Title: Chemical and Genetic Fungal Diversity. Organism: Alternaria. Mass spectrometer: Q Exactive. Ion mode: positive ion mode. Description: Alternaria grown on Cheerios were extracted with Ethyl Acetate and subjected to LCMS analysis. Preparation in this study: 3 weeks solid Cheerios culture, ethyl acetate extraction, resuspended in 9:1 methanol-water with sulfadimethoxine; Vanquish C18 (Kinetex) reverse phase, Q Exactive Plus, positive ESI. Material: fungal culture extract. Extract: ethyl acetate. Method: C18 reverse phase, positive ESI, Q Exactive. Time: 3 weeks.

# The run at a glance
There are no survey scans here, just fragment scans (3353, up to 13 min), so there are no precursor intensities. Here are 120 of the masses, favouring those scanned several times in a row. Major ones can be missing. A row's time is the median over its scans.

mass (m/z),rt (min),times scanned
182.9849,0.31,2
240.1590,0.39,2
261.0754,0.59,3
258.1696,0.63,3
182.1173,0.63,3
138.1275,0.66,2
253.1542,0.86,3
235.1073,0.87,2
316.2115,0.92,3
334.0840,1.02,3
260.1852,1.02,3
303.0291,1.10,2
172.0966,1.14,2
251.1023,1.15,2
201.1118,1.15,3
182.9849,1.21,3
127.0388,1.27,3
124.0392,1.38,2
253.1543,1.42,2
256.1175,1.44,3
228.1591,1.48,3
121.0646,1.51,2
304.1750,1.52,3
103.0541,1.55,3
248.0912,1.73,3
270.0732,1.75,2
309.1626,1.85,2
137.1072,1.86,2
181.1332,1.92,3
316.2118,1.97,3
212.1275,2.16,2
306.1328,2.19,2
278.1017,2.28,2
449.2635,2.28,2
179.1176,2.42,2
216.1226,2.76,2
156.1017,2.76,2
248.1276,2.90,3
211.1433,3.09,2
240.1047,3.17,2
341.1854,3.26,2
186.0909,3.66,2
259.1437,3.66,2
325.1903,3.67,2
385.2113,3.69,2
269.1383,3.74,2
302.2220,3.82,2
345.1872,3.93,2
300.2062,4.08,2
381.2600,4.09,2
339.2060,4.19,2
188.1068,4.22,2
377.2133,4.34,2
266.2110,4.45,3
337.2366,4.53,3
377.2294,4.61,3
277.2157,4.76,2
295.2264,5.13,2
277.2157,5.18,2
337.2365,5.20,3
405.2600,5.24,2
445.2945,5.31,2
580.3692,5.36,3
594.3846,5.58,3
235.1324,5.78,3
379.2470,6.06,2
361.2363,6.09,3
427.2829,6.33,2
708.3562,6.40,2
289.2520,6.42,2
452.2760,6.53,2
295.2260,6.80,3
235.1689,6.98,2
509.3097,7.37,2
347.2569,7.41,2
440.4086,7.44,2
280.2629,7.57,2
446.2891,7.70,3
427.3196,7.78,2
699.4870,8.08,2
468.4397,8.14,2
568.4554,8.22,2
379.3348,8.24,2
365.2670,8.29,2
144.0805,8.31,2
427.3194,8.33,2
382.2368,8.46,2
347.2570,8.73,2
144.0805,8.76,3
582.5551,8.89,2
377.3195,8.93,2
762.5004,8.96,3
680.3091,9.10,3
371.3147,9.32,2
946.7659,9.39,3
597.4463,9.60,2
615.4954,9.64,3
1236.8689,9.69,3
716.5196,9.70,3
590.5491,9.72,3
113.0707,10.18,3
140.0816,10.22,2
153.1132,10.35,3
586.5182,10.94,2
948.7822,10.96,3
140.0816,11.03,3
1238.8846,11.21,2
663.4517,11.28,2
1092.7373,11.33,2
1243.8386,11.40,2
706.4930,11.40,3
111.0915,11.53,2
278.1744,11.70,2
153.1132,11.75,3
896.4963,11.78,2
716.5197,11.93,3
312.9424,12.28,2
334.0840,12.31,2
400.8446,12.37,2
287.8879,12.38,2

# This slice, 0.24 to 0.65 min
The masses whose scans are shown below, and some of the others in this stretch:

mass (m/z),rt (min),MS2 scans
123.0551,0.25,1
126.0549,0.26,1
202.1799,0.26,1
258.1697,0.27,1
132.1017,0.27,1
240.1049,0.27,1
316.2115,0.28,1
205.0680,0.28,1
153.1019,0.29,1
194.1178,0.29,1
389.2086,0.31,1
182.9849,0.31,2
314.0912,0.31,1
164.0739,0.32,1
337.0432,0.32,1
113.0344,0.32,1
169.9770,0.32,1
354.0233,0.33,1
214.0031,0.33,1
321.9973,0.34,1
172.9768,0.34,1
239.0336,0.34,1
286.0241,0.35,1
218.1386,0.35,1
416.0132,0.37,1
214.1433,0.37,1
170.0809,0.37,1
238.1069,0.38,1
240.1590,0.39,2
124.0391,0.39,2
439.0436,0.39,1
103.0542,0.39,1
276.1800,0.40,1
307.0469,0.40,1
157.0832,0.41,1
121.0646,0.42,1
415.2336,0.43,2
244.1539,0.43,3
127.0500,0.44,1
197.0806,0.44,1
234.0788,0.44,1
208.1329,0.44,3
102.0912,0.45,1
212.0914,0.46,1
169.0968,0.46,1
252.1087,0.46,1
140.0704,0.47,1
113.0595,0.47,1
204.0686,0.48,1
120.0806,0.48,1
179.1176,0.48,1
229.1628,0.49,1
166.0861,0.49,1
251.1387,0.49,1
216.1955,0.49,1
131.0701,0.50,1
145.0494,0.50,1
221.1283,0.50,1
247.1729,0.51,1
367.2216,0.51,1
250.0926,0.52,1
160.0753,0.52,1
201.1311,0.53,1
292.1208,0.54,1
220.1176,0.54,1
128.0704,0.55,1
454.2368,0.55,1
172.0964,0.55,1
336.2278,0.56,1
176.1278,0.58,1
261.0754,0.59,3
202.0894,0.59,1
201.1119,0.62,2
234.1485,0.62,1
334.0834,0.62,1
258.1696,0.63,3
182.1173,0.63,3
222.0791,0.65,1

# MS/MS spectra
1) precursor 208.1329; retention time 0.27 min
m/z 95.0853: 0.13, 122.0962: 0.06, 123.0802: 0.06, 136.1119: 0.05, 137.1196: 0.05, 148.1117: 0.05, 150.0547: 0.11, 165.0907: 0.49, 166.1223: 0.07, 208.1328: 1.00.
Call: Ion formula C12H18NO2+; adduct and structure open. Estimated probability 0.98.
Fragment ions:
  m/z 95.0853 C7H11+
  m/z 122.0962 C8H12N+ loss of C4H6O2
  m/z 123.0802 C8H11O+ loss of C4H7NO
  m/z 136.1119 C9H14N+ loss of C3H4O2
  m/z 148.1117 C10H14N+ loss of C2H4O2
  m/z 150.0547 C8H8NO2+ loss of C4H10
  m/z 165.0907 C10H13O2+ loss of C2H5N
  m/z 166.1223 C10H16NO+ loss of C2H2O
  m/z 208.1328 precursor

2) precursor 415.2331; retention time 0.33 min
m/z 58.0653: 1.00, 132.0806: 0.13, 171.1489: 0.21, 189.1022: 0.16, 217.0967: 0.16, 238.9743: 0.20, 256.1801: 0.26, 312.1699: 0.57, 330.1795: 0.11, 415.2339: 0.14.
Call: C22H30N4O4, [M+H]+: Tentoxin or an isomer (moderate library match). CC(C)CC1NC(=O)C(C)N(C)C(=O)CNC(=O)C(=Cc2ccccc2)N(C)C1=O. (Carboxylic acids and derivatives).
Fragment ions:
  m/z 58.0653 C3H8N+
  m/z 132.0806 C9H10N+
  m/z 171.1489 C9H19N2O+
  m/z 189.1022 C11H13N2O+
  m/z 217.0967 C12H13N2O2+
  m/z 256.1801 C16H22N3+
  m/z 312.1699 C18H22N3O2+
  m/z 330.1795 C18H24N3O3+ loss of C4H7NO
  m/z 415.2339 precursor

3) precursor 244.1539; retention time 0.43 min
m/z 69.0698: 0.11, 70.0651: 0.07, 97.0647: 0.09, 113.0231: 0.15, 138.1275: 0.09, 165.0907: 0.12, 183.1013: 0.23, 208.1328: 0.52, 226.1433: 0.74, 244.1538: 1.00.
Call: Ion formula C12H22NO4+; adduct and structure open. Estimated probability 0.99.
Fragment ions:
  m/z 69.0698 C5H9+
  m/z 70.0651 C4H8N+
  m/z 97.0647 C6H9O+
  m/z 113.0231 C5H5O3+
  m/z 138.1275 C9H16N+
  m/z 165.0907 C10H13O2+
  m/z 183.1013 C10H15O3+ loss of C2H7NO
  m/z 208.1328 C12H18NO2+ loss of 2 H2O
  m/z 226.1433 C12H20NO3+ loss of H2O
  m/z 244.1538 precursor

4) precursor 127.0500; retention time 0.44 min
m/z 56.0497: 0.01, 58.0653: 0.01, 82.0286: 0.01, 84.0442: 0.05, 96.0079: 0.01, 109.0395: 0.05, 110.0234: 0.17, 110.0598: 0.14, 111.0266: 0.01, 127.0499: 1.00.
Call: Likely formula C5H6N2O2 ([M+H]+, ion C5H7N2O2+). Estimated probability 0.94. Class: Diazines.
Fragment ions:
  m/z 56.0497 C3H6N+ loss of C2HNO2
  m/z 84.0442 C4H6NO+ loss of HNCO
  m/z 96.0079 C4H2NO2+ loss of CH5N
  m/z 109.0395 C5H5N2O+ loss of H2O
  m/z 110.0234 C5H4NO2+ loss of NH3
  m/z 127.0499 precursor
Chance of each structure for C5H6N2O2 [M+H]+:
  Thymine, Cc1cnc(O)nc1O 31%
  6-methyl-1H-pyrimidine-2,4-dione, Cc1cc(=O)[nH]c(=O)[nH]1 7%
  other 62%

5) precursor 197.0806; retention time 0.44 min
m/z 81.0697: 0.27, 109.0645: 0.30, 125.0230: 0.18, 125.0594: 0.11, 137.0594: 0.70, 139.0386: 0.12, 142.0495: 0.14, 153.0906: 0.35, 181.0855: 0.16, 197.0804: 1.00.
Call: Ion formula C10H13O4+; adduct and structure open. Estimated probability 1.00.
Fragment ions:
  m/z 81.0697 C6H9+
  m/z 109.0645 C7H9O+ loss of C3H4O3
  m/z 125.0230 C6H5O3+ loss of C4H8O
  m/z 125.0594 C7H9O2+ loss of C3H4O2
  m/z 137.0594 C8H9O2+ loss of C2H4O2
  m/z 139.0386 C7H7O3+ loss of C3H6O
  m/z 153.0906 C9H13O2+ loss of CO2
  m/z 197.0804 precursor

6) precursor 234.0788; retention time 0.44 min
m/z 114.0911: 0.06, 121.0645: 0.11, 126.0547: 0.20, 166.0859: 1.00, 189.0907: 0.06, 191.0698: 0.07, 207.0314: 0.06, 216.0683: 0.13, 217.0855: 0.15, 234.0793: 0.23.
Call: Losses from the precursor: H2O to 216.0683. Formula candidates: C9H16NO4S+ 0.88. If right, neutral C9H15NO4S, [M+H]+. Assuming C9H16NO4S+: fragments: 216.0683 C9H14NO3S+, 166.0859 C9H12NO2+, 126.0547 C6H8NO2+, 121.0645 C8H9O+, 114.0911 C6H12NO+. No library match.

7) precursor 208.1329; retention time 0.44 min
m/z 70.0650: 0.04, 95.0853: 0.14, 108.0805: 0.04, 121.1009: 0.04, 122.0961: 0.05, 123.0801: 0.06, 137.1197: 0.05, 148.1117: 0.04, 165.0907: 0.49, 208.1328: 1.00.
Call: Ion formula C12H18NO2+; adduct and structure open. Estimated probability 0.98.
Fragment ions:
  m/z 70.0650 C4H8N+
  m/z 95.0853 C7H11+
  m/z 108.0805 C7H10N+
  m/z 121.1009 C9H13+ loss of C3H5NO2
  m/z 122.0961 C8H12N+ loss of C4H6O2
  m/z 123.0801 C8H11O+ loss of C4H7NO
  m/z 148.1117 C10H14N+ loss of C2H4O2
  m/z 165.0907 C10H13O2+ loss of C2H5N
  m/z 208.1328 precursor

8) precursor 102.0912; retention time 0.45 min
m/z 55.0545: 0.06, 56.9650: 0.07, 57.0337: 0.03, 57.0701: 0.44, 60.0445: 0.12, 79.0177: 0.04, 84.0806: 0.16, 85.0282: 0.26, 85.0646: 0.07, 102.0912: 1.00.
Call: Ion formula C5H12NO+; adduct and structure open. Estimated probability 1.00.
Fragment ions:
  m/z 55.0545 C4H7+ loss of CH5NO
  m/z 57.0337 C3H5O+ loss of C2H7N
  m/z 57.0701 C4H9+ loss of CH3NO
  m/z 60.0445 C2H6NO+ loss of C3H6
  m/z 84.0806 C5H10N+ loss of H2O
  m/z 85.0646 C5H9O+ loss of NH3
  m/z 102.0912 precursor

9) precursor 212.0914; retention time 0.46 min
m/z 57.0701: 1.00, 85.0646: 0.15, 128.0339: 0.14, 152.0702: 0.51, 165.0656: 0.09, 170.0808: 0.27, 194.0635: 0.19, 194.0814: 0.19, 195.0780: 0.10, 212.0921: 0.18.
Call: Ion formula C10H14NO4+; adduct and structure open. Estimated probability 0.99.
Fragment ions:
  m/z 57.0701 C4H9+
  m/z 85.0646 C5H9O+
  m/z 128.0339 C5H6NO3+ loss of C5H8O
  m/z 152.0702 C8H10NO2+ loss of C2H4O2
  m/z 170.0808 C8H12NO3+ loss of C2H2O
  m/z 194.0814 C10H12NO3+ loss of H2O
  m/z 212.0921 precursor

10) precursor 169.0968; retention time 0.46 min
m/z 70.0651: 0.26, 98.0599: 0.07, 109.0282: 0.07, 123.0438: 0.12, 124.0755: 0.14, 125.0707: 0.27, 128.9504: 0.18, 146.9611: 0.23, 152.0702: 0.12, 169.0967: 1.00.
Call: Tentatively Cyclo(-Ala-Pro), CC1N=C(O)C2CCCN2C1=O (C8H12N2O2, [M+H]+). Estimated probability 0.60.
Fragment ions:
  m/z 70.0651 C4H8N+ loss of C4H5NO2
  m/z 98.0599 C5H8NO+ loss of C3H5NO
  m/z 109.0282 C6H5O2+ loss of C2H8N2
  m/z 123.0438 C7H7O2+ loss of CH6N2
  m/z 124.0755 C7H10NO+ loss of CH3NO
  m/z 125.0707 C6H9N2O+ loss of C2H4O
  m/z 152.0702 C8H10NO2+ loss of NH3
  m/z 169.0967 precursor
Chance of each structure for C8H12N2O2 [M+H]+:
  Cyclo(-Ala-Pro), CC1N=C(O)C2CCCN2C1=O 60%
  other 40%

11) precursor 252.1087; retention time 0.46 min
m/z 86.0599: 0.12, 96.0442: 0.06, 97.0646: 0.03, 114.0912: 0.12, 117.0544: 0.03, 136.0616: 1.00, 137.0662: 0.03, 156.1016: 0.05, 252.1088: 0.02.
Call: Tentatively Deoxyadenosine, Nc1ncnc2c1ncn2C1CC(O)C(CO)O1 (C10H13N5O3, [M+H]+). Estimated probability 0.54.
Fragment ions:
  m/z 86.0599 C4H8NO+
  m/z 96.0442 C5H6NO+
  m/z 114.0912 C6H12NO+
  m/z 136.0616 C5H6N5+
  m/z 156.1016 C8H14NO2+ loss of C2N4O
  m/z 252.1088 precursor
Chance of each structure for C10H13N5O3 [M+H]+:
  Deoxyadenosine, Nc1ncnc2c1ncn2C1CC(O)C(CO)O1 54%
  5'-deoxyadenosine, CC1OC(n2cnc3c(N)ncnc32)C(O)C1O 5%
  other 41%

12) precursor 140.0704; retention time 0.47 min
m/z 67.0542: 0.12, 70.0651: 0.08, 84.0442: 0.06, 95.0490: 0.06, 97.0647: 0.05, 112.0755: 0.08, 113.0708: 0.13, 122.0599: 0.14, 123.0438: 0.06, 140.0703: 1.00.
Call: Ion formula C7H10NO2+; adduct and structure open. Estimated probability 0.97.
Fragment ions:
  m/z 67.0542 C5H7+ loss of C2H3NO2
  m/z 70.0651 C4H8N+ loss of C3H2O2
  m/z 84.0442 C4H6NO+ loss of C3H4O
  m/z 95.0490 C6H7O+ loss of CH3NO
  m/z 97.0647 C6H9O+ loss of HNCO
  m/z 112.0755 C6H10NO+ loss of CO
  m/z 122.0599 C7H8NO+ loss of H2O
  m/z 123.0438 C7H7O2+ loss of NH3
  m/z 140.0703 precursor

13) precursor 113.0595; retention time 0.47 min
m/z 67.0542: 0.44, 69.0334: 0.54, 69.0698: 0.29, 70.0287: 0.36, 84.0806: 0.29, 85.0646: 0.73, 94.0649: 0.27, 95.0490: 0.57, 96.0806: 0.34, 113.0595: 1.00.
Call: Losses from the precursor: H2O to 95.0490, CO to 85.0646, CO2 to 69.0698, CH2O2 to 67.0542. Fragments with one fitting formula: 95.0490 C6H7O+, 85.0646 C5H9O+, 70.0287 C3H4NO+, 69.0698 C5H9+, 69.0334 C4H5O+, 67.0542 C5H7+. No confident formula. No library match.

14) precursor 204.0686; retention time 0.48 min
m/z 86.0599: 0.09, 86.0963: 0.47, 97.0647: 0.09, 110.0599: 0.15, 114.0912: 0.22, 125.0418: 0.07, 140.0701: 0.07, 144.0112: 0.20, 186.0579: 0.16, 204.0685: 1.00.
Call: Best ion formula, uncertain: C8H14NO3S+. Estimated probability 0.83.
Fragment ions:
  m/z 86.0599 C4H8NO+
  m/z 86.0963 C5H12N+
  m/z 97.0647 C6H9O+
  m/z 110.0599 C6H8NO+ loss of C2H6O2S
  m/z 114.0912 C6H12NO+ loss of C2H2O2S
  m/z 125.0418 C7H9S+ loss of CH5NO3
  m/z 140.0701 C7H10NO2+ loss of CH4OS
  m/z 144.0112 C5H6NO2S+ loss of C3H8O
  m/z 186.0579 C8H12NO2S+ loss of H2O
  m/z 204.0685 precursor

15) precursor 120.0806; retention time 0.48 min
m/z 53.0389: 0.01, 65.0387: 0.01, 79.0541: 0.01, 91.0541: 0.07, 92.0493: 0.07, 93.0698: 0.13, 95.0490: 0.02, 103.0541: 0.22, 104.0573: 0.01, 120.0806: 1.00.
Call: Ion formula C8H10N+; adduct and structure open. Estimated probability 1.00.
Fragment ions:
  m/z 65.0387 C5H5+ loss of C3H5N
  m/z 79.0541 C6H7+ loss of C2H3N
  m/z 91.0541 C7H7+ loss of CH3N
  m/z 92.0493 C6H6N+ loss of C2H4
  m/z 93.0698 C7H9+ loss of HCN
  m/z 103.0541 C8H7+ loss of NH3
  m/z 120.0806 precursor

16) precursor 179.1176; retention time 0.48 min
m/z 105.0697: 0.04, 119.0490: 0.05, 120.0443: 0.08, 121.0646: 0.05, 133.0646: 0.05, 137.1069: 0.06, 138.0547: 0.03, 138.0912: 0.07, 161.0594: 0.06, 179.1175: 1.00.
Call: Best ion formula, uncertain: C10H15N2O+. Estimated probability 0.83.
Fragment ions:
  m/z 105.0697 C8H9+ loss of C2H6N2O
  m/z 119.0490 C8H7O+ loss of C2H8N2
  m/z 120.0443 C7H6NO+ loss of C3H9N
  m/z 121.0646 C8H9O+ loss of C2H6N2
  m/z 133.0646 C9H9O+ loss of CH6N2
  m/z 137.1069 C8H13N2+ loss of C2H2O
  m/z 138.0912 C8H12NO+ loss of C2H3N
  m/z 179.1175 precursor

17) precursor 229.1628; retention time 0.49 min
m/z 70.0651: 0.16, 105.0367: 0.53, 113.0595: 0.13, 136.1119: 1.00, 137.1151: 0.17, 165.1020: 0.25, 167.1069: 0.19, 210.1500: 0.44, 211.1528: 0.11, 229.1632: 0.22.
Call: No confident formula. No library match.

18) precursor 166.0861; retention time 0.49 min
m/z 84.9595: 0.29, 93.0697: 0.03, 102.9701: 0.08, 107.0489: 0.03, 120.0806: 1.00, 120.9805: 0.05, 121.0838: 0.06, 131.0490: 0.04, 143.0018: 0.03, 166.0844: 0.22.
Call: Ion formula C9H12NO2+; adduct and structure open. Estimated probability 1.00.
Fragment ions:
  m/z 120.0806 C8H10N+ loss of CH2O2
  m/z 166.0844 precursor

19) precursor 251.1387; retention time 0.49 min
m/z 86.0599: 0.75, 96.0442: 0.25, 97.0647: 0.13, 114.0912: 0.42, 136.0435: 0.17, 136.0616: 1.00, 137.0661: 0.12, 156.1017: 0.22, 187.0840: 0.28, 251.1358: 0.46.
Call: Likely formula C13H18N2O3 ([M+H]+, ion C13H19N2O3+). This scan alone may not settle the call. Estimated probability 0.72.
Fragment ions:
  m/z 86.0599 C4H8NO+
  m/z 96.0442 C5H6NO+
  m/z 97.0647 C6H9O+
  m/z 114.0912 C6H12NO+
  m/z 156.1017 C8H14NO2+ loss of C5H5NO
  m/z 251.1358 precursor

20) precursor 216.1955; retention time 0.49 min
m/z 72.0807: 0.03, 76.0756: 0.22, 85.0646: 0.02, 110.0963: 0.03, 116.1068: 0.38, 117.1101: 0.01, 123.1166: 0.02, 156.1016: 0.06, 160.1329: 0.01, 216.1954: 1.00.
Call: Likely formula C12H25NO2 ([M+H]+, ion C12H26NO2+). Estimated probability 0.98.
Fragment ions:
  m/z 72.0807 C4H10N+
  m/z 76.0756 C3H10NO+
  m/z 85.0646 C5H9O+
  m/z 110.0963 C7H12N+
  m/z 116.1068 C6H14NO+
  m/z 123.1166 C9H15+
  m/z 216.1954 precursor

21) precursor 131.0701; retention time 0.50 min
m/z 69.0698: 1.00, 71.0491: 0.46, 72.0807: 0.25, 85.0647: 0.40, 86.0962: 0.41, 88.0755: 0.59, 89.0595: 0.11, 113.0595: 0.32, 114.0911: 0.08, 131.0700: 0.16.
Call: Losses from the precursor: H2O to 113.0595, C2H2O to 89.0595, CH2O2 to 85.0647, C2H4O2 to 71.0491. Fragments with one fitting formula: 113.0595 C6H9O2+, 89.0595 C4H9O2+, 85.0647 C5H9O+, 71.0491 C4H7O+, 69.0698 C5H9+. No confident formula. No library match.

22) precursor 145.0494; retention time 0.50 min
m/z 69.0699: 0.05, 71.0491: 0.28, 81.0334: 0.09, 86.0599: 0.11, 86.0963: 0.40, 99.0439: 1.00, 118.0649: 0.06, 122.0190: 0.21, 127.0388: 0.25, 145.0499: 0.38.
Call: Losses from the precursor: H2O to 127.0388, CH2O2 to 99.0439, C2H2O3 to 71.0491. Fragments with one fitting formula: 127.0388 C6H7O3+, 99.0439 C5H7O2+, 81.0334 C5H5O+, 71.0491 C4H7O+, 69.0699 C5H9+. No confident formula. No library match.

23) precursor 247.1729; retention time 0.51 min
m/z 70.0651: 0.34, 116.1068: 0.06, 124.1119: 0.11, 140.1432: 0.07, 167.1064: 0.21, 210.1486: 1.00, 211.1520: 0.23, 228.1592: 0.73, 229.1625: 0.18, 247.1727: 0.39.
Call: No confident formula. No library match.

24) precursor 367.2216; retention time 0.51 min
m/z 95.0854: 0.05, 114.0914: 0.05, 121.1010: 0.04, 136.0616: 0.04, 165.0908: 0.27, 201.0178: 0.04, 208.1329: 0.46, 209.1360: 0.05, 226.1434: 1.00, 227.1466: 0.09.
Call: Fragments with one fitting formula: 165.0908 C10H13O2+, 95.0854 C7H11+. Formula candidates: C19H31N2O5+ 0.36. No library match.

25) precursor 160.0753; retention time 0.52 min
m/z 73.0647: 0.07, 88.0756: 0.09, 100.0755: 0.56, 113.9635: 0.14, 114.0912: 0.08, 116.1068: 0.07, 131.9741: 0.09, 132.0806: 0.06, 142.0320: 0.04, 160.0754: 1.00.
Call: Best ion formula, uncertain: C10H10NO+.

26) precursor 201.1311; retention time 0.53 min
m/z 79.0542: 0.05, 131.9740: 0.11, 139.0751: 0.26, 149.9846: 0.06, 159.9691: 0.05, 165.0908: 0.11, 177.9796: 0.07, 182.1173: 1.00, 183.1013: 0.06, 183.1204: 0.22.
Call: No confident formula. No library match.

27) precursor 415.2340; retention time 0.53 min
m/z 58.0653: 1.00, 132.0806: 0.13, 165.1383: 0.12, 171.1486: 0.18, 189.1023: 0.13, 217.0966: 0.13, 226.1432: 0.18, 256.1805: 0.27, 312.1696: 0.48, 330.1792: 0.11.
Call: [M+H]+ of C22H30N4O4. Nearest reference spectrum Tentoxin, CC(C)CC1NC(=O)C(C)N(C)C(=O)CNC(=O)C(=Cc2ccccc2)N(C)C1=O; the fit is partial, so an isomer is as likely. Class: Carboxylic acids and derivatives.
Fragment ions:
  m/z 58.0653 C3H8N+
  m/z 132.0806 C9H10N+
  m/z 171.1486 C9H19N2O+
  m/z 189.1023 C11H13N2O+
  m/z 217.0966 C12H13N2O2+
  m/z 256.1805 C16H22N3+
  m/z 312.1696 C18H22N3O2+

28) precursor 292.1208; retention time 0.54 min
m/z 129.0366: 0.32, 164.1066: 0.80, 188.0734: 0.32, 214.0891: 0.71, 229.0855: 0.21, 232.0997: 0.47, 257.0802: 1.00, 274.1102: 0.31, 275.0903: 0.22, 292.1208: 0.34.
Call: Losses from the precursor: H2O to 274.1102, C2H4O2 to 232.0997. Fragments with one fitting formula: 164.1066 C10H14NO+. No confident formula. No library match.

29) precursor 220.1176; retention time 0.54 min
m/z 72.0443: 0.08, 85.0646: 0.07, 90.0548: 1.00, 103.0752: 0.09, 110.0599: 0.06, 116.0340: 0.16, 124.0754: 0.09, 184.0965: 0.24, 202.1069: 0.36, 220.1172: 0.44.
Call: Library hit: pantothenic acid; C9H17NO5; [M+H]+; CC(C)(CO)C(O)C(=O)NCCC(=O)O. Compound class: Organooxygen compounds.
Fragment ions:
  m/z 72.0443 C3H6NO+
  m/z 85.0646 C5H9O+
  m/z 90.0548 C3H8NO2+
  m/z 103.0752 C5H11O2+ from *C(O)C(C)(C)CO
  m/z 116.0340 C4H6NO3+ from *C(=O)NCCC(=O)O
  m/z 124.0754 C7H10NO+
  m/z 184.0965 C9H14NO3+ loss of 2 H2O
  m/z 202.1069 C9H16NO4+ loss of H2O
  m/z 220.1172 precursor

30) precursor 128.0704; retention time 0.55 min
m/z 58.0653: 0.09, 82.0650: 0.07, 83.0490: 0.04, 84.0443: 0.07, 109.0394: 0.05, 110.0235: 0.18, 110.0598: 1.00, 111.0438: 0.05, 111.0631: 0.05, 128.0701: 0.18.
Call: Ion formula C6H10NO2+; adduct and structure open. Estimated probability 0.97.
Fragment ions:
  m/z 58.0653 C3H8N+ loss of C3H2O2
  m/z 82.0650 C5H8N+ loss of CH2O2
  m/z 83.0490 C5H7O+ loss of CH3NO
  m/z 84.0443 C4H6NO+ loss of C2H4O
  m/z 110.0598 C6H8NO+ loss of H2O
  m/z 111.0438 C6H7O2+ loss of NH3
  m/z 128.0701 precursor

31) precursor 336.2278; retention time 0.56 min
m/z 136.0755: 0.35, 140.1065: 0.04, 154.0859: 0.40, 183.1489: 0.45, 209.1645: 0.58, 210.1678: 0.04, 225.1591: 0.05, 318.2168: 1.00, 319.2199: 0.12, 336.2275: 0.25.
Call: Best ion formula, uncertain: C18H30N3O3+. Estimated probability 0.63.
Fragment ions:
  m/z 136.0755 C8H10NO+
  m/z 154.0859 C8H12NO2+
  m/z 183.1489 C10H19N2O+
  m/z 209.1645 C12H21N2O+
  m/z 225.1591 C12H21N2O2+
  m/z 318.2168 C18H28N3O2+ loss of H2O
  m/z 336.2275 precursor

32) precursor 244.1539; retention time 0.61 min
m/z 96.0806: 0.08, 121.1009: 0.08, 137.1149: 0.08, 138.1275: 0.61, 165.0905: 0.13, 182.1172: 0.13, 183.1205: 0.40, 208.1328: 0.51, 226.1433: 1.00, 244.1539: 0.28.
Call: Ion formula C12H22NO4+; adduct and structure open. Estimated probability 1.00.
Fragment ions:
  m/z 96.0806 C6H10N+
  m/z 121.1009 C9H13+
  m/z 138.1275 C9H16N+
  m/z 165.0905 C10H13O2+
  m/z 182.1172 C10H16NO2+ loss of C2H6O2
  m/z 208.1328 C12H18NO2+ loss of 2 H2O
  m/z 226.1433 C12H20NO3+ loss of H2O
  m/z 244.1539 precursor

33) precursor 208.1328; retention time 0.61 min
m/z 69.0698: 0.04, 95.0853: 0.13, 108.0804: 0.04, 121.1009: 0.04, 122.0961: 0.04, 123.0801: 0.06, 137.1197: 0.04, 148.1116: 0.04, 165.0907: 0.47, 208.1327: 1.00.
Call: Ion formula C12H18NO2+; adduct and structure open. Estimated probability 0.98.
Fragment ions:
  m/z 69.0698 C5H9+
  m/z 95.0853 C7H11+
  m/z 108.0804 C7H10N+
  m/z 121.1009 C9H13+ loss of C3H5NO2
  m/z 122.0961 C8H12N+ loss of C4H6O2
  m/z 123.0801 C8H11O+ loss of C4H7NO
  m/z 148.1116 C10H14N+ loss of C2H4O2
  m/z 165.0907 C10H13O2+ loss of C2H5N
  m/z 208.1327 precursor

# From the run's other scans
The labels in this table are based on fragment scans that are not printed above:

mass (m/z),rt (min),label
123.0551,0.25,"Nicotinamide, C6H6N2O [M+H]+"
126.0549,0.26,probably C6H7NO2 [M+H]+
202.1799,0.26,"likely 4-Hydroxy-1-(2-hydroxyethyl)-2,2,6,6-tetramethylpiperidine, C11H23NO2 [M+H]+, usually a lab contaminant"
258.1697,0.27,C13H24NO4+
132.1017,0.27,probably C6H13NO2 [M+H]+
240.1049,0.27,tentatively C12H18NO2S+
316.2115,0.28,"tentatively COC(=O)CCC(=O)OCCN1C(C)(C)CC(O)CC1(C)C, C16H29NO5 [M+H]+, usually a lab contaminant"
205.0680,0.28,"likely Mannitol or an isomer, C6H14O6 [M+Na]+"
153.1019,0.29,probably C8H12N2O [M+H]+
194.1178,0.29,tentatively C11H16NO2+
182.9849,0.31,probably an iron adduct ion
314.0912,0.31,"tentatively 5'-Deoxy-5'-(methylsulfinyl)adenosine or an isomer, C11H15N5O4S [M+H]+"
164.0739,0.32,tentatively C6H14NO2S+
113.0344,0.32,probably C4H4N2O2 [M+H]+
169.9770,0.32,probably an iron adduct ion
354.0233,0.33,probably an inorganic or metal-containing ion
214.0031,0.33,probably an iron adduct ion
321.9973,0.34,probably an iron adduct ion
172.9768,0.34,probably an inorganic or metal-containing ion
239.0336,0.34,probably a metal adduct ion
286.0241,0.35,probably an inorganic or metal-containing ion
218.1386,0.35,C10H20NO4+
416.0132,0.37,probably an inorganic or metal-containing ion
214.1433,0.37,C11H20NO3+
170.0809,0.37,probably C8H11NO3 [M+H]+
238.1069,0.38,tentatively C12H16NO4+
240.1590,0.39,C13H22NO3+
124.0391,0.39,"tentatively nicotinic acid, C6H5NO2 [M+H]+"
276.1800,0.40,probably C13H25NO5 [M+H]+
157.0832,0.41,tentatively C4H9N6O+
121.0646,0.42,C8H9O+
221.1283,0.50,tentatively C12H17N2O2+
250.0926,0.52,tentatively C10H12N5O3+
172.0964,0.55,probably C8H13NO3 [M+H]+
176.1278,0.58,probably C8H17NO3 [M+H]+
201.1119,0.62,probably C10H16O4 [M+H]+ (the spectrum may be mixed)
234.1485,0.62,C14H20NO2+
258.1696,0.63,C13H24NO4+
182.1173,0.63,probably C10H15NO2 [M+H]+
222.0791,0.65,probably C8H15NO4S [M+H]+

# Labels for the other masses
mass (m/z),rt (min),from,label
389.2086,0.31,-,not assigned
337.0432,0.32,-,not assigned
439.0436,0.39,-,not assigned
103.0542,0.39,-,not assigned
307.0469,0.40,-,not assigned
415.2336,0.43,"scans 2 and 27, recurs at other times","tentatively Tentoxin or an isomer, C22H30N4O4 [M+H]+ (perhaps background, or a peak's tail)"
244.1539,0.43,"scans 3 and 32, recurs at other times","C12H22NO4+ (perhaps background, or a peak's tail)"
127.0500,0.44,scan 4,probably C5H6N2O2 [M+H]+
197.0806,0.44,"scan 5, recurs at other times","C10H13O4+ (perhaps background, or a peak's tail)"
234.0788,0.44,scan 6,not assigned
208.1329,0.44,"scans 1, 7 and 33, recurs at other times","C12H18NO2+ (perhaps background, or a peak's tail)"
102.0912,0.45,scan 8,C5H12NO+
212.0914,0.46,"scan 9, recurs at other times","C10H14NO4+ (perhaps background, or a peak's tail)"
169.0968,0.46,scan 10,"tentatively Cyclo(-Ala-Pro), C8H12N2O2 [M+H]+"
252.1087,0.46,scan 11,"tentatively Deoxyadenosine, C10H13N5O3 [M+H]+"
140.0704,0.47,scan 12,C7H10NO2+
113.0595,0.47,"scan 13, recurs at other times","not assigned (perhaps background, or a peak's tail)"
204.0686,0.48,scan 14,tentatively C8H14NO3S+
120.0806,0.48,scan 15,C8H10N+
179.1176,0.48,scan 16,tentatively C10H15N2O+
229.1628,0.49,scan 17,not assigned
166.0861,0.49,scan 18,C9H12NO2+
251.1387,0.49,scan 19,probably C13H18N2O3 [M+H]+
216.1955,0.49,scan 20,probably C12H25NO2 [M+H]+
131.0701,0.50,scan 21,not assigned
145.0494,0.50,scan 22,not assigned
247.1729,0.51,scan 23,not assigned
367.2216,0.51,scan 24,not assigned
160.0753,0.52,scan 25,tentatively C10H10NO+
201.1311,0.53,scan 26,not assigned
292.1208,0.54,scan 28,not assigned
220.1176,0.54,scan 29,"putatively pantothenic acid, C9H17NO5 [M+H]+"
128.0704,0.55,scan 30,C6H10NO2+
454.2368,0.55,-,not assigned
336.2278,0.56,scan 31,tentatively C18H30N3O3+
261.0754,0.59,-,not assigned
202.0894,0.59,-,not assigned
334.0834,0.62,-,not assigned